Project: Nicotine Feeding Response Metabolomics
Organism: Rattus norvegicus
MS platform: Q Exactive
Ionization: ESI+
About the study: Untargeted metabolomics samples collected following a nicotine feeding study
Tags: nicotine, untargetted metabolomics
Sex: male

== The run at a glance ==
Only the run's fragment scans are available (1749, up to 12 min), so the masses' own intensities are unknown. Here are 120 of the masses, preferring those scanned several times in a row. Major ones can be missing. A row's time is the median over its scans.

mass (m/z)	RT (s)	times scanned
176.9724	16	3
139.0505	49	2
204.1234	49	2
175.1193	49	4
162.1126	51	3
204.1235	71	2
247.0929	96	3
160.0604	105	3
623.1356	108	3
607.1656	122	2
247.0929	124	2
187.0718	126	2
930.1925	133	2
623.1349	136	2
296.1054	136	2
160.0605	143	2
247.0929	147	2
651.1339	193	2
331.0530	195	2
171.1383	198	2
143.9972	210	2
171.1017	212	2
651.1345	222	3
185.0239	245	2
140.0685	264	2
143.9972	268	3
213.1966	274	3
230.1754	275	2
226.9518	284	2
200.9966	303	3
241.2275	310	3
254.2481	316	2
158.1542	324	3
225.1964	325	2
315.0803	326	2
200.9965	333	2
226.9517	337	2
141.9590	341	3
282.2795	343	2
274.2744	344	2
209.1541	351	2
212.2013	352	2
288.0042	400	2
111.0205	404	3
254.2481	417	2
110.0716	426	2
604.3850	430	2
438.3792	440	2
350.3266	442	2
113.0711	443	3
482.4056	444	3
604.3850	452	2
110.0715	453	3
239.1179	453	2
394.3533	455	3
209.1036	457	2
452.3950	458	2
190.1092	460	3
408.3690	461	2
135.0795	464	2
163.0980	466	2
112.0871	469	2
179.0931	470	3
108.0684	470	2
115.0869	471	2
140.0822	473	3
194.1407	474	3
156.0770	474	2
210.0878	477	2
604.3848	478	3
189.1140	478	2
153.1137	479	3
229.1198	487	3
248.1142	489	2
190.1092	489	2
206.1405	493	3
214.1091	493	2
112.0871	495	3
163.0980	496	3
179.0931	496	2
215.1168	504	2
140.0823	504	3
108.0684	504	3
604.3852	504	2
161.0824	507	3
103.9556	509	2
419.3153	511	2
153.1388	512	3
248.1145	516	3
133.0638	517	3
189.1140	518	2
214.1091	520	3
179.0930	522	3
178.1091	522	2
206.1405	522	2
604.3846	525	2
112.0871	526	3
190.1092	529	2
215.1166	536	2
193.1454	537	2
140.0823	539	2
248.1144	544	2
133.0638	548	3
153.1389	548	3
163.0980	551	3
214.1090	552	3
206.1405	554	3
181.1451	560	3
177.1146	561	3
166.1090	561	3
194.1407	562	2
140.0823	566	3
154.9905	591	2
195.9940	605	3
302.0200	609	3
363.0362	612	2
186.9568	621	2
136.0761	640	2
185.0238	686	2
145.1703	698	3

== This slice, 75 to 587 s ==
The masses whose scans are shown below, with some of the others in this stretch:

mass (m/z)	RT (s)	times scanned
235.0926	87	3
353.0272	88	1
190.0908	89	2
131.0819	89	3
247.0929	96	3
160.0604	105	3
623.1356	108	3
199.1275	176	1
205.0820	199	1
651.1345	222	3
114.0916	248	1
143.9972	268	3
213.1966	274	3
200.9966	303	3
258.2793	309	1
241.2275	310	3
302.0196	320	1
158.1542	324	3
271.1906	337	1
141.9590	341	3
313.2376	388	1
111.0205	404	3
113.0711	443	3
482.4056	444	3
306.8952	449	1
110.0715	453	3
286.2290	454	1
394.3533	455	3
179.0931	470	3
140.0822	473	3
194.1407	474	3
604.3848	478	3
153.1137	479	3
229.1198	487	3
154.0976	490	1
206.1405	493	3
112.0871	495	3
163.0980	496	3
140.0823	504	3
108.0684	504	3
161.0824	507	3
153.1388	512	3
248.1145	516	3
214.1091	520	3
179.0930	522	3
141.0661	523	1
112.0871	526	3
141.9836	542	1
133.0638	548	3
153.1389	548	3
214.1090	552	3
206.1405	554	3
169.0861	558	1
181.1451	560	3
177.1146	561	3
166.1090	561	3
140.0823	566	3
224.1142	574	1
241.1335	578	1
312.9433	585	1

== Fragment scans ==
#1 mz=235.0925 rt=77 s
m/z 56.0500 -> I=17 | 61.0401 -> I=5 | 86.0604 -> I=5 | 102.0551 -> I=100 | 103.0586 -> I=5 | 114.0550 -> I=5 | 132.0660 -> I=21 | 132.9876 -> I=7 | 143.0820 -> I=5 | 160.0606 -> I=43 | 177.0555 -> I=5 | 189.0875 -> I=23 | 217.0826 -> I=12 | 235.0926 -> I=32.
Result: Tentatively Ethylenediaminetriacetic acid, O=C(O)CNCCN(CC(=O)O)CC(=O)O (C8H14N2O6, [M+H]+). Likely class: Carboxylic acids and derivatives.
Peak formulas, by exact mass: m/z 56.0500 C3H6N+ | m/z 86.0604 C4H8NO+ | m/z 102.0551 C4H8NO2+ | m/z 114.0550 C5H8NO2+ | m/z 132.0660 C5H10NO3+ | m/z 132.9876 C2HN2O5+ | m/z 143.0820 C6H11N2O2+ | m/z 160.0606 C6H10NO4+ | m/z 189.0875 C7H13N2O4+ | m/z 217.0826 C8H13N2O5+ | m/z 235.0926 C8H15N2O6+ precursor
Candidates for C8H14N2O6 [M+H]+, with the chance of each: Ethylenediaminetriacetic acid, O=C(O)CNCCN(CC(=O)O)CC(=O)O: 0.69 | not listed: 0.31

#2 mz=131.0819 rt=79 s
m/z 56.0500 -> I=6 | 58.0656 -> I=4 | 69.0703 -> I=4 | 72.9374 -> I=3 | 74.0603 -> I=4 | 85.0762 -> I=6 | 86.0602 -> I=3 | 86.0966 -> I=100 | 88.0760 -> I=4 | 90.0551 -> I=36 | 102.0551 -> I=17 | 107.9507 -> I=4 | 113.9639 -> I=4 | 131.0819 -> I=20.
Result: The ion is C5H11N2O2+. Some main peaks are unassigned, so the spectrum may be mixed.

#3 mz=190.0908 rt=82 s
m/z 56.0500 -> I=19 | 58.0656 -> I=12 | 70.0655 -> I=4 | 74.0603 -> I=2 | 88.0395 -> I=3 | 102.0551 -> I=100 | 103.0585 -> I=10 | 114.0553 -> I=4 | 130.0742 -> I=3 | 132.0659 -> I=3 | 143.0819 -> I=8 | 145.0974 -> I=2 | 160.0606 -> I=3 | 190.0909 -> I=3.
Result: Tentatively 2-[3-(carboxymethyl)imidazolidin-1-yl]acetic acid, O=C(O)CN1CCN(CC(=O)O)C1 (C7H12N2O4, [M+H]+). Likely class: Carboxylic acids and derivatives. What was isolated is the M+1 isotope of that ion.

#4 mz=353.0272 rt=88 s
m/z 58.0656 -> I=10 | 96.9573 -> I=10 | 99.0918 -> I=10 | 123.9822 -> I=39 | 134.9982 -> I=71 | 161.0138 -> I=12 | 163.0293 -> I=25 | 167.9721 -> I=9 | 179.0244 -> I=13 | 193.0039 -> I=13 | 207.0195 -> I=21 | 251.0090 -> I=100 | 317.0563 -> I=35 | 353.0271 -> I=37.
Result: Small ions: 99.0918 C5H11N2+, 58.0656 C3H8N+.

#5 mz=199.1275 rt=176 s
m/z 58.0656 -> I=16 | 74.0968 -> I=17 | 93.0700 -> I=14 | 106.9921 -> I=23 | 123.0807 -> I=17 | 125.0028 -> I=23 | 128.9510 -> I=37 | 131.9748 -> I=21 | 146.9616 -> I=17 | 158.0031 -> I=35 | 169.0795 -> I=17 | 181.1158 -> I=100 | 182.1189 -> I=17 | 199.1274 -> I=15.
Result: Small ions: 93.0700 C7H9+, 74.0968 C4H12N+, 58.0656 C3H8N+.

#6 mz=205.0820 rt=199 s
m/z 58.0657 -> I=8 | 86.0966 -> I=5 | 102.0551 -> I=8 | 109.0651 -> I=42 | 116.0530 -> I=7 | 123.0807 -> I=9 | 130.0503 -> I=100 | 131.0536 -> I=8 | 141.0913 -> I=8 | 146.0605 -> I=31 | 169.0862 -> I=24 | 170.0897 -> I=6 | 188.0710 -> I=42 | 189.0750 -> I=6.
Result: Ion formula probably C7H13N2O5+. The call may need more than this one scan.

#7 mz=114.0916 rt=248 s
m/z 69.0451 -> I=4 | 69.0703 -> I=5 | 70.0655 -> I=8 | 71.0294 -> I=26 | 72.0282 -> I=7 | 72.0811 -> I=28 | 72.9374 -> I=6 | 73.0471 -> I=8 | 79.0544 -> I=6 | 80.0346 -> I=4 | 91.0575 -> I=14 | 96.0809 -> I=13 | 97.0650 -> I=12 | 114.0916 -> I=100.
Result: C6H12NO+; most likely C6H11NO as [M+H]+. No structure assigned.
Peak formulas, by exact mass: m/z 69.0703 C5H9+ | m/z 70.0655 C4H8N+ | m/z 72.0811 C4H10N+ | m/z 79.0544 C6H7+ | m/z 96.0809 C6H10N+ | m/z 97.0650 C6H9O+ | m/z 114.0916 C6H12NO+ precursor

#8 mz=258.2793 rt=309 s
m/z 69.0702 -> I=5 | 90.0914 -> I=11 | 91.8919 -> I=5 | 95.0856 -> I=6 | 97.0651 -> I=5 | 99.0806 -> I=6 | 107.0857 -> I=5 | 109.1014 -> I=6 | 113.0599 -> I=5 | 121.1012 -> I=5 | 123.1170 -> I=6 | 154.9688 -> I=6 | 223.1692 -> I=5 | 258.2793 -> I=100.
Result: Ion formula probably C16H36NO+.

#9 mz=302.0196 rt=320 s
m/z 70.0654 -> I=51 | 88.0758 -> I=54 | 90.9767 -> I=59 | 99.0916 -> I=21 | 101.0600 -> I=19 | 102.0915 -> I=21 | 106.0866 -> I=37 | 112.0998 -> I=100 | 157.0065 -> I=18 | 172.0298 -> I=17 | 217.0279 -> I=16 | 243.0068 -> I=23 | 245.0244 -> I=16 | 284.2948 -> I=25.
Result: Small ions: 101.0600 C5H9O2+, 99.0916 C5H11N2+, 88.0758 C4H10NO+, 70.0654 C4H8N+. Possible markers: 70.0654 (proline immonium).

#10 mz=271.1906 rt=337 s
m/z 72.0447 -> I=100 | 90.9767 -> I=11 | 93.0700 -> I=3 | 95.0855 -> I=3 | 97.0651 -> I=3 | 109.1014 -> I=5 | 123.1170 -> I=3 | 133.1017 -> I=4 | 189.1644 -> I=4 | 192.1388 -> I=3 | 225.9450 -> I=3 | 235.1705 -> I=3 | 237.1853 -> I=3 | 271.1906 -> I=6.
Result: Ion formula probably C15H27O4+. Another ion of the same compound would help confirm this. Some main peaks are unassigned, so the spectrum may be mixed.

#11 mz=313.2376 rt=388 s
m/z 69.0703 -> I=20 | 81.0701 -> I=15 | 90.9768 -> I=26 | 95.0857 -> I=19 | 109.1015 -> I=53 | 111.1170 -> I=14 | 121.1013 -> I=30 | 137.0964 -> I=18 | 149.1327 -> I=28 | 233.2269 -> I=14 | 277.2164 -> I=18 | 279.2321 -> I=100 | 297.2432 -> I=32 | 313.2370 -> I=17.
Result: The ion is C18H33O4+.
Peak formulas, by exact mass: m/z 69.0703 C5H9+ | m/z 81.0701 C6H9+ | m/z 95.0857 C7H11+ | m/z 109.1015 C8H13+ | m/z 111.1170 C8H15+ | m/z 121.1013 C9H13+ | m/z 137.0964 C9H13O+ | m/z 149.1327 C11H17+ | m/z 233.2269 C17H29+ | m/z 277.2164 C18H29O2+ | m/z 313.2370 C18H33O4+ precursor

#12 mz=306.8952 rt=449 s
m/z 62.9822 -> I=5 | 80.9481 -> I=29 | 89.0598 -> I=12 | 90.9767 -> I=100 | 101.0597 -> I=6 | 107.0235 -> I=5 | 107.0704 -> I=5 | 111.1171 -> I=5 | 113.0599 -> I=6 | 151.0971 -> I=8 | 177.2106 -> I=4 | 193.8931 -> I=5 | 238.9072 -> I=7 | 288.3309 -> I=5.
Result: Likely inorganic or metal-containing ion. This scan alone may not settle the call.

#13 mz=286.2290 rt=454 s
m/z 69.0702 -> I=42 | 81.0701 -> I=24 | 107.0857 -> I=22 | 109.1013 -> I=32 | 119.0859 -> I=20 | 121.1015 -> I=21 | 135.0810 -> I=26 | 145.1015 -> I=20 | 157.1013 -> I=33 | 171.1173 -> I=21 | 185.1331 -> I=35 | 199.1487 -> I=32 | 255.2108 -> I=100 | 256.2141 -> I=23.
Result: Small ions: 171.1173 C13H15+, 157.1013 C12H13+, 145.1015 C11H13+, 121.1015 C9H13+, 119.0859 C9H11+, 109.1013 C8H13+, 107.0857 C8H11+, 81.0701 C6H9+, 69.0702 C5H9+.

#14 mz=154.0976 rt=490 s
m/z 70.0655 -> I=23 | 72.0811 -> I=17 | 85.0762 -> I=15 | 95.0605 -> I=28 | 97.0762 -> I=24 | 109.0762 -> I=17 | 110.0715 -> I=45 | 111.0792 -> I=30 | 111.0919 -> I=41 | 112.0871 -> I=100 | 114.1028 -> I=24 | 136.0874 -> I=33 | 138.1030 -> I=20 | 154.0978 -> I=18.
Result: Tentatively N-Acetylhistamine, CC(=O)NCCc1c[nH]cn1 (C7H11N3O, [M+H]+).
Peak formulas, by exact mass: m/z 70.0655 C4H8N+ | m/z 72.0811 C4H10N+ | m/z 85.0762 C4H9N2+ | m/z 95.0605 C5H7N2+ | m/z 97.0762 C5H9N2+ | m/z 109.0762 C6H9N2+ | m/z 110.0715 C5H8N3+ | m/z 111.0919 C6H11N2+ | m/z 112.0871 C5H10N3+ | m/z 136.0874 C7H10N3+ | m/z 154.0978 C7H12N3O+ precursor
Candidates for C7H11N3O [M+H]+, with the chance of each: N-Acetylhistamine, CC(=O)NCCc1c[nH]cn1: 0.58 | not listed: 0.42

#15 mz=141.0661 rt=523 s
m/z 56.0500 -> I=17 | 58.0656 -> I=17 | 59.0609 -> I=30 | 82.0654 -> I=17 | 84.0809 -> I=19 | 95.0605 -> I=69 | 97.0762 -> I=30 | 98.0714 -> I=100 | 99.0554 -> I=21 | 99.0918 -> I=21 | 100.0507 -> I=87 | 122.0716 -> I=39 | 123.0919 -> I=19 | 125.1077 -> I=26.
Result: C6H9N2O2+; most likely C6H8N2O2 as [M+H]+. No structure assigned.

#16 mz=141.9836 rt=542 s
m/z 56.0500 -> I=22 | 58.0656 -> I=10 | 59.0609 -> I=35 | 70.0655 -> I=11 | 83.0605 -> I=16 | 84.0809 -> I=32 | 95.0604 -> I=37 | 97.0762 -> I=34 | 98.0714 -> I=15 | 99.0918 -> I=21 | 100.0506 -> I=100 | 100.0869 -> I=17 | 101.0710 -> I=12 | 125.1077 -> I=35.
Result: Unassigned.

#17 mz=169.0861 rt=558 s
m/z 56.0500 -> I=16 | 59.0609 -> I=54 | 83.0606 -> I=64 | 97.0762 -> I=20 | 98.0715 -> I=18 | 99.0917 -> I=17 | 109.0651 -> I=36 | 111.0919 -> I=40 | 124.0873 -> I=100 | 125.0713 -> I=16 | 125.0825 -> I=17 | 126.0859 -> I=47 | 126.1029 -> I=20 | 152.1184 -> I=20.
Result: Ion formula probably C9H13O3+. The call may need more than this one scan. Some main peaks are unassigned, so the spectrum may be mixed.

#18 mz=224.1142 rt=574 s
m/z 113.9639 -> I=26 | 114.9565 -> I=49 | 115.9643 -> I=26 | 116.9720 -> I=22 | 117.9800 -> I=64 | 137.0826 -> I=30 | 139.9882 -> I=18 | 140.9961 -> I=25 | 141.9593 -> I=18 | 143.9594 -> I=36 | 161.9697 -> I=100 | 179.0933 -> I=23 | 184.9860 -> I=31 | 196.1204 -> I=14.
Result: Ion formula probably C9H14N5O2+. Another ion of the same compound would help confirm this. Some main peaks are unassigned, so the spectrum may be mixed.

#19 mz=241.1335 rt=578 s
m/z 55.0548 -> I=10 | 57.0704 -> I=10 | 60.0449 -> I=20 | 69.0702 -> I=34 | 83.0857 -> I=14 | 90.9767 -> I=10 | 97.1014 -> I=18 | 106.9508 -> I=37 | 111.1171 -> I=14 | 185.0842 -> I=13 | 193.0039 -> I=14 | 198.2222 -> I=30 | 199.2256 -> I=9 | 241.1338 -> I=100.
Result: Small ions: 111.1171 C8H15+, 97.1014 C7H13+, 83.0857 C6H11+, 69.0702 C5H9+, 60.0449 C2H6NO+, 57.0704 C4H9+, 55.0548 C4H7+.

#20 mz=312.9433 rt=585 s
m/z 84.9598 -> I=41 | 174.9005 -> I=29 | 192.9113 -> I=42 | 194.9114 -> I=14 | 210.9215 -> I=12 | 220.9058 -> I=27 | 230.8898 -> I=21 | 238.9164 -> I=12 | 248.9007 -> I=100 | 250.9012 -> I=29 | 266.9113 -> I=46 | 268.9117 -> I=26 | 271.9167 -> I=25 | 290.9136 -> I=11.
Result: Likely inorganic or metal-containing ion.

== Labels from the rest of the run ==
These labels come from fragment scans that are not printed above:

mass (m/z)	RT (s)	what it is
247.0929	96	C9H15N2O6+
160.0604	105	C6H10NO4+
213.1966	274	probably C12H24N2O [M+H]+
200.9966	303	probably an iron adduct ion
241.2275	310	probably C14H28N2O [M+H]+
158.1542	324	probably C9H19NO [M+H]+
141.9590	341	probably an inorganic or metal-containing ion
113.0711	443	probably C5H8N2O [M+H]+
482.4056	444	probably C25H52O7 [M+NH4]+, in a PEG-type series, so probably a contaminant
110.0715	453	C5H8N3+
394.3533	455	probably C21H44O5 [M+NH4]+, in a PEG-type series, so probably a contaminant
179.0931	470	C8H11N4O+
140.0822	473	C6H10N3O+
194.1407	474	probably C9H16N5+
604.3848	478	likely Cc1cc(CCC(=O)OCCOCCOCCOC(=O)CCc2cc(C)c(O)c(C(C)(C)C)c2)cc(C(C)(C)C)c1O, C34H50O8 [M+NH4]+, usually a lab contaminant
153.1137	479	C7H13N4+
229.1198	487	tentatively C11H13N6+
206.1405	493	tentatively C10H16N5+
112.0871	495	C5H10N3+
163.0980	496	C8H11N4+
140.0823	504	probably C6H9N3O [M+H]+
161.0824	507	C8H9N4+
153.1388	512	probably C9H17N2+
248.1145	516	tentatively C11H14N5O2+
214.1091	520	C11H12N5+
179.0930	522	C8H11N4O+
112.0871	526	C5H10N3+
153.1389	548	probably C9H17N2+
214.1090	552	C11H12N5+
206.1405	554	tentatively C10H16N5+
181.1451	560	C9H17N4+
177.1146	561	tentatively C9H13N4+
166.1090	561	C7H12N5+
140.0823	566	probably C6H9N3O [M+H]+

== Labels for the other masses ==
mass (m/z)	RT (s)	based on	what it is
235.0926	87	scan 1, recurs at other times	tentatively Ethylenediaminetriacetic acid, C8H14N2O6 [M+H]+ (perhaps background, or a peak's tail)
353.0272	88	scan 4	unknown
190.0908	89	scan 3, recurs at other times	perhaps an isotope peak of C7H13N2O4+ (perhaps background, or a peak's tail)
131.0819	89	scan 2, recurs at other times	probably C5H11N2O2+ (the spectrum may be mixed) (perhaps background, or a peak's tail)
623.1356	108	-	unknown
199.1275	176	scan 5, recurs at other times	unknown (perhaps background, or a peak's tail)
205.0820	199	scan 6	tentatively C7H13N2O5+
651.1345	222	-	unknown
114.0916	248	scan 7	probably C6H11NO [M+H]+
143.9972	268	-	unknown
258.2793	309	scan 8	tentatively C16H36NO+
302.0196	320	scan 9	unknown
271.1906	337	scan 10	tentatively C15H27O4+ (the spectrum may be mixed)
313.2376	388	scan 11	C18H33O4+
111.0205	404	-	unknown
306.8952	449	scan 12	probably an inorganic or metal-containing ion
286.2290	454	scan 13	unknown
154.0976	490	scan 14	tentatively N-Acetylhistamine, C7H11N3O [M+H]+
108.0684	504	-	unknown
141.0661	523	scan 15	probably C6H8N2O2 [M+H]+
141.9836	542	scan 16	unknown
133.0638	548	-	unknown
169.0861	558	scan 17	tentatively C9H13O3+ (the spectrum may be mixed)
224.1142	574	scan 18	tentatively C9H14N5O2+ (the spectrum may be mixed)
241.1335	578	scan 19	unknown
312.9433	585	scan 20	probably an inorganic or metal-containing ion